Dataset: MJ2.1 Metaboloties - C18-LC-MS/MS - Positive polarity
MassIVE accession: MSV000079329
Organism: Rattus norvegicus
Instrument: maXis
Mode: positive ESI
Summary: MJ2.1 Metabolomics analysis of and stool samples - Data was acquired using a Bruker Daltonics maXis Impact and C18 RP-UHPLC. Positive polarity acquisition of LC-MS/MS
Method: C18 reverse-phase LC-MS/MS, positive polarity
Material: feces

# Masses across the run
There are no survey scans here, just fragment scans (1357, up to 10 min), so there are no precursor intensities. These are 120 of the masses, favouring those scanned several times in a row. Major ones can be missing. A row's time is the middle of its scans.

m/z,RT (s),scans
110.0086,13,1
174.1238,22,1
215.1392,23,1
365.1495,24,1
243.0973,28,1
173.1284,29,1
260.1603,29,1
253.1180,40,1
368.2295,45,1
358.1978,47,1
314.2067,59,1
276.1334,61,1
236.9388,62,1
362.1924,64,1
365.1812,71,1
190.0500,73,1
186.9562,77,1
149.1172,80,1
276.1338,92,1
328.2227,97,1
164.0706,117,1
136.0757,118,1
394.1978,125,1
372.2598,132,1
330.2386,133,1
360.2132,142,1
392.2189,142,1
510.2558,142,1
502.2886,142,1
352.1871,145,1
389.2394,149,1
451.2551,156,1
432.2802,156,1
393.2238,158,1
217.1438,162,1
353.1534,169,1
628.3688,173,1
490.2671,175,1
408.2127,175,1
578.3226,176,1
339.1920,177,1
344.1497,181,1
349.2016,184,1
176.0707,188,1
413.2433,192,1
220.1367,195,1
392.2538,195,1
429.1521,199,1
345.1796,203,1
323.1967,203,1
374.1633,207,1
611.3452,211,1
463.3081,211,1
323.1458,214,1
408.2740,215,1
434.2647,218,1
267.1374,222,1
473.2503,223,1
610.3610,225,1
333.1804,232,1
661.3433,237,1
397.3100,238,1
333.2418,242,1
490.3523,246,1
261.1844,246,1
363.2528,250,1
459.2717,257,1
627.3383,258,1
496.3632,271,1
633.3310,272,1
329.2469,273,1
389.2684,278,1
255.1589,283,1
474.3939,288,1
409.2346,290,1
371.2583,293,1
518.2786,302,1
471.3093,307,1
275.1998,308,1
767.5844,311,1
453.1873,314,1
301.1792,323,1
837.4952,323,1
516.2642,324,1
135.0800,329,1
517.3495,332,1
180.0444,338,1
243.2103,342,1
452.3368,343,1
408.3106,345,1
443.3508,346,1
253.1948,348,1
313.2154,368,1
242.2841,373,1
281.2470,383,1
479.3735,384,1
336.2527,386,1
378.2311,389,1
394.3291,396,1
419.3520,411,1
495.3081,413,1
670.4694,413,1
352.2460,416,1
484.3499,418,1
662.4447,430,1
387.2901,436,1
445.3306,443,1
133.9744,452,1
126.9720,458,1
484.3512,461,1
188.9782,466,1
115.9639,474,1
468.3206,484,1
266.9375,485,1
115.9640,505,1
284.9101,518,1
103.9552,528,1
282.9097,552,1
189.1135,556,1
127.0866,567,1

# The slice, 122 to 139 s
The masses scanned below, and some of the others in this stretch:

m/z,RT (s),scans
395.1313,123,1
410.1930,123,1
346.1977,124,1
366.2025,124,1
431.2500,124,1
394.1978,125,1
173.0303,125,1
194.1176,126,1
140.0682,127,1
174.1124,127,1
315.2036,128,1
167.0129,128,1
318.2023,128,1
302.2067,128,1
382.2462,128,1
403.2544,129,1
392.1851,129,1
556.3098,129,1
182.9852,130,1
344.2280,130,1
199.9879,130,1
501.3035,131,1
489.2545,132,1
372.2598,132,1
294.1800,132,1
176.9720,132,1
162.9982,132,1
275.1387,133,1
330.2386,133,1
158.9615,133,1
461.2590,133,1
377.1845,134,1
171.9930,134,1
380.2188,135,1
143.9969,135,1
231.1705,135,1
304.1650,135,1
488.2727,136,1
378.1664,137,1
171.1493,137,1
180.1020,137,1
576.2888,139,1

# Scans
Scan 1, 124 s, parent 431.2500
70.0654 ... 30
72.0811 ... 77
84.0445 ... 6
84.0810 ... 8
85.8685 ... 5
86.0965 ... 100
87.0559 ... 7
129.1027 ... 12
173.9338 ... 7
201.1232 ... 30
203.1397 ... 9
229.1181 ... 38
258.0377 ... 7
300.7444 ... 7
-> C19H35N4O7+; most likely C19H34N4O7 as [M+H]+. No structure assigned. (p = 0.97).
Annotated peaks:
  70.0654 C4H8N+
  72.0811 C4H10N+
  84.0445 C4H6NO+
  84.0810 C5H10N+
  86.0965 C5H12N+
  87.0559 C3H7N2O+
  129.1027 C6H13N2O+
  201.1232 C9H17N2O3+
  203.1397 C9H19N2O3+
  229.1181 C10H17N2O4+

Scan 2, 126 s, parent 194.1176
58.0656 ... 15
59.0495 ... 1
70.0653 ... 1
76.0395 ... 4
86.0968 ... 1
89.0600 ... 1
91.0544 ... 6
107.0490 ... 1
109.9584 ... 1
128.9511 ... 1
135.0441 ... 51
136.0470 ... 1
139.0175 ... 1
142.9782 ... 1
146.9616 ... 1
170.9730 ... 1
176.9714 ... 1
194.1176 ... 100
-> [M]+ of C11H16NO2; best candidate, uncertain: (4-carboxyphenyl)methyl-trimethylazanium, C[N+](C)(C)Cc1ccc(C(=O)O)cc1. (p = 0.56).
Annotated peaks:
  58.0656 C3H8N+ loss of C8H8O2
  76.0395 C2H6NO2+ loss of C9H10
  91.0544 C7H7+ loss of C4H9NO2
  135.0441 C8H7O2+ loss of C3H9N
  194.1176 C11H16NO2+ precursor
Ranked candidates for C11H16NO2 [M]+:
  0.56 (4-carboxyphenyl)methyl-trimethylazanium, C[N+](C)(C)Cc1ccc(C(=O)O)cc1
  0.06 (3-carboxyphenyl)methyl-trimethylazanium, C[N+](C)(C)Cc1cccc(C(=O)O)c1
  0.38 other

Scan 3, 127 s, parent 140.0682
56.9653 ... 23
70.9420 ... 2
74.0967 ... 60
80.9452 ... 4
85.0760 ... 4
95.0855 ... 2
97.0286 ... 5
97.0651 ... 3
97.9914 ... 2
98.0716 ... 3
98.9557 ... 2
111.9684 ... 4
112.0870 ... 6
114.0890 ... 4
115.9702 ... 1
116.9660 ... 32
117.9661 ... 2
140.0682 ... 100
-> Not annotated.

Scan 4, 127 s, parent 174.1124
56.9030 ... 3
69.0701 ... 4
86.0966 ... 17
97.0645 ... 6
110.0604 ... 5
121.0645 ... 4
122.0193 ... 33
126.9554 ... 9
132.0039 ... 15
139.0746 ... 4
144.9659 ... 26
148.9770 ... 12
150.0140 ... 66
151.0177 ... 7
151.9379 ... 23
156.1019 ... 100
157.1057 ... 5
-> C8H16NO3+; most likely C8H15NO3 as [M+H]+. No structure assigned. Some main peaks are unassigned, so the spectrum may be mixed.

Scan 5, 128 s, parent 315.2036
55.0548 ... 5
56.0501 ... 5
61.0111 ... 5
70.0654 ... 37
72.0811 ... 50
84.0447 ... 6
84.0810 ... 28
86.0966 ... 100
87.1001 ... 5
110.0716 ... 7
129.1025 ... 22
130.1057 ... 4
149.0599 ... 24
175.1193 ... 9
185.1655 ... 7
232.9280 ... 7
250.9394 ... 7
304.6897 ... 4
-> Tentative composition C14H27N4O4+. (p = 0.51).
Annotated peaks:
  55.0548 C4H7+
  56.0501 C3H6N+
  70.0654 C4H8N+
  72.0811 C4H10N+
  84.0447 C4H6NO+
  84.0810 C5H10N+
  86.0966 C5H12N+
  110.0716 C5H8N3+
  129.1025 C6H13N2O+ loss of C8H14N2O3
  149.0599 C9H9O2+
  175.1193 C6H15N4O2+ loss of C8H12O2
  185.1655 C10H21N2O+ loss of C4H6N2O3

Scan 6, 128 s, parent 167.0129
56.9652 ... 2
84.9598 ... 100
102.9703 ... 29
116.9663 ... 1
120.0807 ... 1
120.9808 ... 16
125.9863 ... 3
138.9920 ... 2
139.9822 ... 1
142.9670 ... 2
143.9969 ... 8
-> Likely inorganic or metal-containing ion. (p = 0.80)

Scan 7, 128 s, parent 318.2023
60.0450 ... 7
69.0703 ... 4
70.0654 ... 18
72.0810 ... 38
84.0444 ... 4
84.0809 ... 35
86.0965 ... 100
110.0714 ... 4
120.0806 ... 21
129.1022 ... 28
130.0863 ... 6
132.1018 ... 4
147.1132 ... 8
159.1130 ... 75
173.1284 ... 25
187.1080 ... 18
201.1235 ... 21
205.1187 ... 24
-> C14H28N3O5+; most likely C14H27N3O5 as [M+H]+. No structure assigned. (p = 0.94). Class: Carboxylic acids and derivatives.
Annotated peaks:
  60.0450 C2H6NO+
  70.0654 C4H8N+
  72.0810 C4H10N+
  84.0809 C5H10N+
  86.0965 C5H12N+
  120.0806 C8H10N+
  129.1022 C6H13N2O+ loss of C8H15NO4
  130.0863 C6H12NO2+ loss of C8H16N2O3
  147.1132 C6H15N2O2+ loss of C8H13NO3
  159.1130 C7H15N2O2+ loss of C7H13NO3
  173.1284 C8H17N2O2+ loss of C6H11NO3
  187.1080 C8H15N2O3+ loss of C6H13NO2
  201.1235 C9H17N2O3+ loss of C5H11NO2
  205.1187 C8H17N2O4+ loss of C6H11NO
Ranked candidates for C14H27N3O5 [M+H]+:
  0.20 Ser-Val-Ile, CCC(C)C(NC(=O)C(NC(=O)C(N)CO)C(C)C)C(=O)O
  0.15 Ser-Val-Leu, CC(C)CC(NC(=O)C(NC(=O)C(N)CO)C(C)C)C(=O)O
  0.07 Ser-Leu-Val, CC(C)CC(NC(=O)C(N)CO)C(=O)NC(C(=O)O)C(C)C
  0.58 other

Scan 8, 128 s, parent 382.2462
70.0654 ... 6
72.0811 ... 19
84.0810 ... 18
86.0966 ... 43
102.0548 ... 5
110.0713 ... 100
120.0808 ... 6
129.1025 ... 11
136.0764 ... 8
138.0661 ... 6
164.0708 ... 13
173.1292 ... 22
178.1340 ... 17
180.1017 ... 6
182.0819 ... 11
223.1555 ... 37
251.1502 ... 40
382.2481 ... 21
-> Tentatively CCC(C)C(NC(=O)C(Cc1cnc[nH]1)NC(=O)C(N)CC(C)C)C(=O)O or a related isomer (C18H31N5O4, [M+H]+). (p = 0.52). Class: Polypeptides.
Annotated peaks:
  70.0654 C4H8N+
  72.0811 C4H10N+
  84.0810 C5H10N+
  86.0966 C5H12N+
  102.0548 C4H8NO2+
  110.0713 C5H8N3+
  120.0808 C8H10N+
  129.1025 C6H13N2O+
  136.0764 C8H10NO+
  138.0661 C6H8N3O+
  164.0708 C9H10NO2+
  173.1292 C8H17N2O2+
  178.1340 C10H16N3+
  180.1017 C10H14NO2+
  182.0819 C9H12NO3+
  223.1555 C11H19N4O+ loss of C7H13NO3
  251.1502 C12H19N4O2+ loss of C6H13NO2
  382.2481 C18H32N5O4+ precursor

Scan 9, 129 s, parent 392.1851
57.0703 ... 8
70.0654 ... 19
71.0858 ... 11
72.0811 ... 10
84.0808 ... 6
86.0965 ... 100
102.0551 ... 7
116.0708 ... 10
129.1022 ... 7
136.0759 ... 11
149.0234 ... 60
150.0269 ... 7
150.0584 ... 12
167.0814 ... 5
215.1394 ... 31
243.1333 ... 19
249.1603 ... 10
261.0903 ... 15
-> Tentative composition C16H30N3O6S+. (p = 0.78).
Annotated peaks:
  57.0703 C4H9+
  70.0654 C4H8N+
  71.0858 C5H11+
  72.0811 C4H10N+
  84.0808 C5H10N+
  86.0965 C5H12N+
  102.0551 C4H8NO2+
  116.0708 C5H10NO2+
  129.1022 C6H13N2O+
  136.0759 C8H10NO+
  149.0234 C8H5O3+
  150.0584 C5H12NO2S+
  167.0814 C8H11N2O2+
  215.1394 C10H19N2O3+ loss of C6H11NO3S
  243.1333 C11H19N2O4+ loss of C5H11NO2S
  249.1603 C14H21N2O2+
  261.0903 C10H17N2O4S+ loss of C6H13NO2

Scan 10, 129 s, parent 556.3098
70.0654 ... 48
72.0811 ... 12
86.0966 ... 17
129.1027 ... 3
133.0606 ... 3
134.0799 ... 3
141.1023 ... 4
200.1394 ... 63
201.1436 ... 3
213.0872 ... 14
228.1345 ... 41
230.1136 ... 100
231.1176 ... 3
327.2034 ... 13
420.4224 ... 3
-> C24H42N7O8+; most likely C24H41N7O8 as [M+H]+. No structure assigned. (p = 0.96).
Annotated peaks:
  70.0654 C4H8N+
  72.0811 C4H10N+
  86.0966 C5H12N+
  141.1023 C7H13N2O+
  200.1394 C9H18N3O2+
  213.0872 C9H13N2O4+
  228.1345 C10H18N3O3+
  230.1136 C9H16N3O4+
  327.2034 C15H27N4O4+
Ranked candidates for C24H41N7O8 [M+H]+:
  0.12 CCC(C)C(NC(=O)C(N)CC(N)=O)C(=O)NC(C(=O)N1CCCC1C(=O)NC(CC(N)=O)C(=O)O)C(C)C (in silico)
  0.03 CC(C)CC(NC(=O)C(N)CC(N)=O)C(=O)NC(C(=O)N1CCCC1C(=O)NC(CC(N)=O)C(=O)O)C(C)C (in silico)
  0.85 other

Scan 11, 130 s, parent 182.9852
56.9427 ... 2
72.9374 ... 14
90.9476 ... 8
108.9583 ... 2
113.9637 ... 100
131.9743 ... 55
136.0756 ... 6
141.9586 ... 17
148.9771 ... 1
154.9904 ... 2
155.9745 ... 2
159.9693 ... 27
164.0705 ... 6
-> Likely inorganic or metal-containing ion. (p = 0.80)

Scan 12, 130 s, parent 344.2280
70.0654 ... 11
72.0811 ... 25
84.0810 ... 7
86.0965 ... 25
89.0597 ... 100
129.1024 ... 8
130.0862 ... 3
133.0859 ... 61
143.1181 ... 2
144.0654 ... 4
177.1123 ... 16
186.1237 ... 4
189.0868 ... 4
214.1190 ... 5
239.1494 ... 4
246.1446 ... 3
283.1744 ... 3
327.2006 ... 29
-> Composition C14H34NO8+; not identified further. (p = 1.00). Class: Organooxygen compounds.
Annotated peaks:
  89.0597 C4H9O2+
  133.0859 C6H13O3+
  177.1123 C8H17O4+
  327.2006 C14H31O8+ loss of NH3

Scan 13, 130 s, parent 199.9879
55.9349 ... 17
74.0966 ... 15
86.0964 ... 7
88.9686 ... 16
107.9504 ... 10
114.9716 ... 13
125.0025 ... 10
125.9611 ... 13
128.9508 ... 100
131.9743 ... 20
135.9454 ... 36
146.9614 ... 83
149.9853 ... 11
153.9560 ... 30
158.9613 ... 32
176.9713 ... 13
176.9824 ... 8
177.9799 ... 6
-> Likely inorganic or metal-containing ion. (p = 0.80)

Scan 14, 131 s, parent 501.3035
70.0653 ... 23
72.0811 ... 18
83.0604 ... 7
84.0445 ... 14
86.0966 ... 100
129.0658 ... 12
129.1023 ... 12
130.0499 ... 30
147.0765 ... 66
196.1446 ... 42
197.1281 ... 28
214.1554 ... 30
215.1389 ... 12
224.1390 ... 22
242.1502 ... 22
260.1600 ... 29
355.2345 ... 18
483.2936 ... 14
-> C22H41N6O7+; most likely C22H40N6O7 as [M+H]+. No structure assigned. (p = 0.98). Class: Polypeptides.
Annotated peaks:
  70.0653 C4H8N+
  72.0811 C4H10N+
  83.0604 C4H7N2+
  84.0445 C4H6NO+
  86.0966 C5H12N+
  129.0658 C5H9N2O2+
  129.1023 C6H13N2O+
  130.0499 C5H8NO3+
  147.0765 C5H11N2O3+
  196.1446 C10H18N3O+
  197.1281 C10H17N2O2+
  214.1554 C10H20N3O2+
  215.1389 C10H19N2O3+
  224.1390 C11H18N3O2+
  242.1502 C11H20N3O3+
  260.1600 C11H22N3O4+
  355.2345 C17H31N4O4+ loss of C5H10N2O3
  483.2936 C22H39N6O6+ loss of H2O
Ranked candidates for C22H40N6O7 [M+H]+:
  0.11 CC(C)CC(NC(=O)C(N)CCC(N)=O)C(=O)NC(CC(C)C)C(=O)NC(CCC(N)=O)C(=O)O (in silico)
  0.04 CCC(C)C(NC(=O)C(N)CCC(N)=O)C(=O)NC(CC(C)C)C(=O)NC(CCC(N)=O)C(=O)O (in silico)
  0.85 other

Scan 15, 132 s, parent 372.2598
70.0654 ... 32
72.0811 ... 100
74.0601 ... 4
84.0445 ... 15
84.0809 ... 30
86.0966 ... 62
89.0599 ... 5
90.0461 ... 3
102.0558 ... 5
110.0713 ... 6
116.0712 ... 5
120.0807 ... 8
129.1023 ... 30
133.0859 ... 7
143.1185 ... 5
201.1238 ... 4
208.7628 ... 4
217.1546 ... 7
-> Tentative composition C16H38NO8+. (p = 0.89). Class: Organooxygen compounds. A better scan would help confirm this.
Annotated peaks:
  89.0599 C4H9O2+
  133.0859 C6H13O3+

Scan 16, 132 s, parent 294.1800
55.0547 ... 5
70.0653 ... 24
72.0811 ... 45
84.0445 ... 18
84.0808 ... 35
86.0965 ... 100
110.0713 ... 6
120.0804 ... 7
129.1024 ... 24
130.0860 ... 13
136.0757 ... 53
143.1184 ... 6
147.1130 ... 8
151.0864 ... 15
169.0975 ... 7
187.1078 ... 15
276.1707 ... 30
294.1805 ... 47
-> C15H24N3O3+; most likely C15H23N3O3 as [M+H]+. No structure assigned. (p = 0.73).
Annotated peaks:
  55.0547 C4H7+
  70.0653 C4H8N+
  72.0811 C4H10N+
  84.0445 C4H6NO+
  84.0808 C5H10N+
  86.0965 C5H12N+
  110.0713 C5H8N3+ loss of C10H16O3
  120.0804 C8H10N+ loss of C7H14N2O3
  129.1024 C6H13N2O+ loss of C9H11NO2
  130.0860 C6H12NO2+ loss of C9H12N2O
  136.0757 C8H10NO+ loss of C7H14N2O2
  143.1184 C7H15N2O+ loss of C8H9NO2
  147.1130 C6H15N2O2+ loss of C9H9NO
  151.0864 C8H11N2O+ loss of C7H13NO2
  169.0975 C8H13N2O2+ loss of C7H11NO
  187.1078 C8H15N2O3+ loss of C7H9N
  276.1707 C15H22N3O2+ loss of H2O
  294.1805 C15H24N3O3+ precursor

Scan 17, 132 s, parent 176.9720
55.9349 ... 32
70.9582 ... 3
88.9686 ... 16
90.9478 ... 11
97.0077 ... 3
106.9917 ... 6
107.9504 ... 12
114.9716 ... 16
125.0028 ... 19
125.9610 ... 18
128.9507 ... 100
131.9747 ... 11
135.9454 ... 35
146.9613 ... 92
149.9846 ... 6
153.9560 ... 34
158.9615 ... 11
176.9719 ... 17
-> Likely inorganic or metal-containing ion. (p = 0.80)

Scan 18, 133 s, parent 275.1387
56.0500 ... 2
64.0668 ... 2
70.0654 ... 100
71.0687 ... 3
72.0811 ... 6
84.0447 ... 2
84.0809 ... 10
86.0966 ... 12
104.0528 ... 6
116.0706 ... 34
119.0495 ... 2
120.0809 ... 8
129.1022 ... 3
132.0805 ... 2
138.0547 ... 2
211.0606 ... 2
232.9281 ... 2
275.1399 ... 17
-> Tentative composition C15H19N2O3+. (p = 0.73).
Annotated peaks:
  70.0654 C4H8N+
  72.0811 C4H10N+
  84.0809 C5H10N+ loss of C10H9NO3
  86.0966 C5H12N+ loss of C10H7NO3
  116.0706 C5H10NO2+ loss of C10H9NO
  120.0809 C8H10N+ loss of C7H9NO3
  275.1399 C15H19N2O3+ precursor
Ranked candidates for C15H18N2O3 [M+H]+:
  0.09 O=C(O)C1Cc2ccccc2CN1C(=O)C1CCCN1
  0.04 O=C(NC1(C(=O)O)Cc2ccccc2C1)C1CCCN1 (in silico)
  0.87 other

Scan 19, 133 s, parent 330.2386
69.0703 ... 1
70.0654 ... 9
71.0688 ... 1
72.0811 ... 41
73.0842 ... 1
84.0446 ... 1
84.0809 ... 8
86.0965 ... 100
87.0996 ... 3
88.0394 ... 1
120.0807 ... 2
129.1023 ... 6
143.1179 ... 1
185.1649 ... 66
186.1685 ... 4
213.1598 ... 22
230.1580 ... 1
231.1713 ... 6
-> C16H32N3O4+; most likely C16H31N3O4 as [M+H]+. No structure assigned. (p = 1.00). Class: Polypeptides.
Annotated peaks:
  70.0654 C4H8N+
  72.0811 C4H10N+
  84.0809 C5H10N+
  86.0965 C5H12N+
  129.1023 C6H13N2O+
  185.1649 C10H21N2O+ loss of C6H11NO3
  213.1598 C11H21N2O2+ loss of C5H11NO2
  231.1713 C11H23N2O3+ loss of C5H9NO
Ranked candidates for C16H31N3O4 [M+H]+:
  0.11 Leu-Val-Val, CC(C)CC(N)C(=O)NC(C(=O)NC(C(=O)O)C(C)C)C(C)C
  0.05 Ile-Val-Val, CCC(C)C(N)C(=O)NC(C(=O)NC(C(=O)O)C(C)C)C(C)C
  0.05 Val-Ile-Val, CCC(C)C(NC(=O)C(N)C(C)C)C(=O)NC(C(=O)O)C(C)C
  0.03 Val-Leu-Val, CC(C)CC(NC(=O)C(N)C(C)C)C(=O)NC(C(=O)O)C(C)C
  0.76 other

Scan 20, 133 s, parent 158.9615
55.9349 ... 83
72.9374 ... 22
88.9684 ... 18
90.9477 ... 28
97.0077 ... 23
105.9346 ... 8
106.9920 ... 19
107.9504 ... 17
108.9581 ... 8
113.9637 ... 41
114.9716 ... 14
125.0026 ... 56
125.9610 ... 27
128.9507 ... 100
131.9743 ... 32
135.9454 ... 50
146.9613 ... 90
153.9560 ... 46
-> Likely salt cluster ion. (p = 0.80)

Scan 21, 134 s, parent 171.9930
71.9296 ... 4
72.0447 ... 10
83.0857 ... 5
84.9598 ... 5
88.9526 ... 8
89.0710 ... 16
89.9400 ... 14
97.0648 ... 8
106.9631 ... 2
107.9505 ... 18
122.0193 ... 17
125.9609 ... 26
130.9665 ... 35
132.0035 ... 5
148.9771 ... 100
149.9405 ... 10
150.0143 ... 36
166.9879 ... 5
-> Likely inorganic or metal-containing ion. (p = 0.80)

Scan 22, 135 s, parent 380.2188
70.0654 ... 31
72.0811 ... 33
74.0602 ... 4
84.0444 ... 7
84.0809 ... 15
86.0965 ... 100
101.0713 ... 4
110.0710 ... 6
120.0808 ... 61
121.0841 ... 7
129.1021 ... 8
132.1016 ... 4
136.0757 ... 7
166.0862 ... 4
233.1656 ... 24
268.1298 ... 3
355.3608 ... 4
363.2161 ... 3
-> C19H30N3O5+; most likely C19H29N3O5 as [M+H]+. No structure assigned. (p = 0.96).
Annotated peaks:
  70.0654 C4H8N+
  72.0811 C4H10N+
  84.0444 C4H6NO+
  84.0809 C5H10N+
  86.0965 C5H12N+
  110.0710 C5H8N3+
  120.0808 C8H10N+
  129.1021 C6H13N2O+
  136.0757 C8H10NO+
  166.0862 C9H12NO2+
  233.1656 C14H21N2O+ loss of C5H9NO4
Ranked candidates for C19H29N3O5 [M+H]+:
  0.11 Ile-Phe-Thr, CCC(C)C(N)C(=O)NC(Cc1ccccc1)C(=O)NC(C(=O)O)C(C)O
  0.10 Leu-Phe-Thr, CC(C)CC(N)C(=O)NC(Cc1ccccc1)C(=O)NC(C(=O)O)C(C)O
  0.79 other

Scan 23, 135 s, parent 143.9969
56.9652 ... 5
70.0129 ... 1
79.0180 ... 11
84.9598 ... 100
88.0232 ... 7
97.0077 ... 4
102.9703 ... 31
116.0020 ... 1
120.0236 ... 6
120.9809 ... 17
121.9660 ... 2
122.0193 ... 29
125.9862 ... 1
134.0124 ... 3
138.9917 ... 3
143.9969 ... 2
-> Likely inorganic or metal-containing ion. (p = 0.80)

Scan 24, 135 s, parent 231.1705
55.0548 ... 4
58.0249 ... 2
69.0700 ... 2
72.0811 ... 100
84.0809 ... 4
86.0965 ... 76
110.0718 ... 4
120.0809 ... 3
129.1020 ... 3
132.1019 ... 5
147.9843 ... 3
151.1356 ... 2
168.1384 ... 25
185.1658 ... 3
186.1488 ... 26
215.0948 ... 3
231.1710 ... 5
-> Formula C11H22N2O3, ion [M+H]+. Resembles ValylIsoleucine (CCC(C)C(NC(=O)C(N)C(C)C)C(=O)O) but not peak for peak; possibly an isomer. Compound class: Organic acids and derivatives / Carboxylic acids and derivatives.
Annotated peaks:
  55.0548 C4H7+ loss of C7H16N2O3
  72.0811 C4H10N+ loss of C7H13NO3
  84.0809 C5H10N+ loss of C6H13NO3
  86.0965 C5H12N+ loss of C6H11NO3
  129.1020 C6H13N2O+ loss of C5H10O2
  132.1019 C6H14NO2+ loss of C5H9NO
  185.1658 C10H21N2O+ loss of CH2O2
  231.1710 C11H23N2O3+ precursor

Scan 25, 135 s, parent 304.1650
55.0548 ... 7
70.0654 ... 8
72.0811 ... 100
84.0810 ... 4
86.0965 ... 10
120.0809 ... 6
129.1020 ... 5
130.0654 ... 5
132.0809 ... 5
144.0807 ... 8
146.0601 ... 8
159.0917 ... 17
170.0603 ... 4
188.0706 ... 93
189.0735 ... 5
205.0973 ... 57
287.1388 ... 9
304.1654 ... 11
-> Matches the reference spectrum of Val-trp. Formula C16H21N3O3, ion [M+H]+, structure CC(C)C(N)C(=O)NC(Cc1c[nH]c2ccccc12)C(=O)O. Belongs to Carboxylic acids and derivatives.
Annotated peaks:
  55.0548 C4H7+
  70.0654 C4H8N+
  72.0811 C4H10N+ valine immonium
  84.0810 C5H10N+
  86.0965 C5H12N+
  120.0809 C8H10N+ loss of C8H12N2O3
  129.1020 C6H13N2O+ loss of C10H9NO2
  130.0654 C9H8N+ indolylmethyl (quinolinium)
  132.0809 C9H10N+ (*Cc1c[nH]c2ccccc12)
  144.0807 C10H10N+ loss of C6H12N2O3
  146.0601 C9H8NO+ loss of C7H14N2O2
  159.0917 C10H11N2+ tryptophan immonium
  170.0603 C11H8NO+ loss of C5H14N2O2
  188.0706 C11H10NO2+ (*C(Cc1c[nH]c2ccccc12)C(=O)O)
  205.0973 C11H13N2O2+ (*NC(Cc1c[nH]c2ccccc12)C(=O)O)
  287.1388 C16H19N2O3+ loss of NH3
  304.1654 C16H22N3O3+ precursor

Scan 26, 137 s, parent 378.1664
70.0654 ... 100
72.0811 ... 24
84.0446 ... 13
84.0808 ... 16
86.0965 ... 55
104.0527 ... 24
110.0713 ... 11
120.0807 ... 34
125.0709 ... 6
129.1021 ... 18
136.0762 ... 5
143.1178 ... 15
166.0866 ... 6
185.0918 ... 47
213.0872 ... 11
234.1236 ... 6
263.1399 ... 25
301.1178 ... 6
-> [M+H]+ of C18H23N3O6; probably Pro-Asp-Phe, O=C(O)CC(NC(=O)C1CCCN1)C(=O)NC(Cc1ccccc1)C(=O)O or a near isomer. (p = 0.73).
Annotated peaks:
  70.0654 C4H8N+
  72.0811 C4H10N+
  84.0446 C4H6NO+
  84.0808 C5H10N+
  86.0965 C5H12N+
  110.0713 C5H8N3+
  120.0807 C8H10N+
  125.0709 C6H9N2O+
  129.1021 C6H13N2O+
  136.0762 C8H10NO+
  143.1178 C7H15N2O+
  166.0866 C9H12NO2+
  185.0918 C8H13N2O3+ loss of C10H11NO3
  213.0872 C9H13N2O4+ loss of C9H11NO2
  234.1236 C12H16N3O2+ loss of C6H8O4
  263.1399 C14H19N2O3+ loss of C4H5NO3
  301.1178 C16H17N2O4+ loss of C2H7NO2

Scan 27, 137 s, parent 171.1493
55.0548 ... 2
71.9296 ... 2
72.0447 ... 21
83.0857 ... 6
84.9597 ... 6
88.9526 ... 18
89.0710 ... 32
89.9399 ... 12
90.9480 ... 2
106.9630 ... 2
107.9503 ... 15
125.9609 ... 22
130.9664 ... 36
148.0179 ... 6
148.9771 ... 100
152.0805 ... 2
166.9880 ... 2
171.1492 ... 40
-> Tentative composition C9H19N2O+. Some main peaks are unassigned, so the spectrum may be mixed.

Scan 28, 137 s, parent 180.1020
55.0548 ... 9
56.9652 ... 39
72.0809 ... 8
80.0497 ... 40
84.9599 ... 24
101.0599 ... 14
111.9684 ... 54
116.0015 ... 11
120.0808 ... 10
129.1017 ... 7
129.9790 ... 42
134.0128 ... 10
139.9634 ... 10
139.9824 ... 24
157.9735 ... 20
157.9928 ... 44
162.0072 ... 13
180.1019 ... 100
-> Tentative composition C10H14NO2+. Possibly formed in the source. Some main peaks are unassigned, so the spectrum may be mixed.

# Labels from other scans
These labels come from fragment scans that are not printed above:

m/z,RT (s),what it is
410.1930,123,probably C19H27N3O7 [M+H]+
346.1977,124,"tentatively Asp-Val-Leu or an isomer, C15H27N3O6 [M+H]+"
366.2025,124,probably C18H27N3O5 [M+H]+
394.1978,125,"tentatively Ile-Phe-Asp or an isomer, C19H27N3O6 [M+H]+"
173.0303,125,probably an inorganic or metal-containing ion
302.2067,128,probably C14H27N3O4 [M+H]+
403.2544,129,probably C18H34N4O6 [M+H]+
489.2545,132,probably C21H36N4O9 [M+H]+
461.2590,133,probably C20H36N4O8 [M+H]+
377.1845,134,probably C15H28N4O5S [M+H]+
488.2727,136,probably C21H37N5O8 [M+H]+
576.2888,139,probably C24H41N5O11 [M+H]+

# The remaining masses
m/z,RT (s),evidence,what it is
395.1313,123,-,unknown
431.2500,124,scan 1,probably C19H34N4O7 [M+H]+
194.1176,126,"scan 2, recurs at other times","tentatively (4-carboxyphenyl)methyl-trimethylazanium, C11H16NO2 [M]+, usually a lab contaminant (perhaps background, or a peak's tail)"
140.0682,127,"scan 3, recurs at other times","unknown (perhaps background, or a peak's tail)"
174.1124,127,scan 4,probably C8H15NO3 [M+H]+ (the spectrum may be mixed)
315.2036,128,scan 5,tentatively C14H27N4O4+
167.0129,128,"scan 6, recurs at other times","probably an inorganic or metal-containing ion (perhaps background, or a peak's tail)"
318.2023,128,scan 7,probably C14H27N3O5 [M+H]+
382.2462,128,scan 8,"tentatively CCC(C)C(NC(=O)C(Cc1cnc[nH]1)NC(=O)C(N)CC(C)C)C(=O)O or an isomer, C18H31N5O4 [M+H]+"
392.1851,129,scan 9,tentatively C16H30N3O6S+
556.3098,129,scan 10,probably C24H41N7O8 [M+H]+
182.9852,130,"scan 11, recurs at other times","probably an inorganic or metal-containing ion (perhaps background, or a peak's tail)"
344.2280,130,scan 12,C14H34NO8+
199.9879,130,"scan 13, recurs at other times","probably an inorganic or metal-containing ion (perhaps background, or a peak's tail)"
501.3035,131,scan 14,probably C22H40N6O7 [M+H]+
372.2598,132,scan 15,tentatively C16H38NO8+
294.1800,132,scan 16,probably C15H23N3O3 [M+H]+
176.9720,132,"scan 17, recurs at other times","probably an inorganic or metal-containing ion (perhaps background, or a peak's tail)"
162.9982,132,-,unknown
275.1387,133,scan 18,tentatively C15H19N2O3+
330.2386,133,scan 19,probably C16H31N3O4 [M+H]+
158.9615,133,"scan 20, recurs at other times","probably a salt cluster ion (perhaps background, or a peak's tail)"
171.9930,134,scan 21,probably an inorganic or metal-containing ion
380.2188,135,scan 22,probably C19H29N3O5 [M+H]+
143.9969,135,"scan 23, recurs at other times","probably an inorganic or metal-containing ion (perhaps background, or a peak's tail)"
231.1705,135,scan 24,"tentatively ValylIsoleucine or an isomer, C11H22N2O3 [M+H]+"
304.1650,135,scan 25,"putatively Val-trp, C16H21N3O3 [M+H]+"
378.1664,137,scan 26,"likely Pro-Asp-Phe or an isomer, C18H23N3O6 [M+H]+"
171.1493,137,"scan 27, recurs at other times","tentatively C9H19N2O+ (the spectrum may be mixed) (perhaps background, or a peak's tail)"
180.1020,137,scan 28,tentatively C10H14NO2+ (the spectrum may be mixed)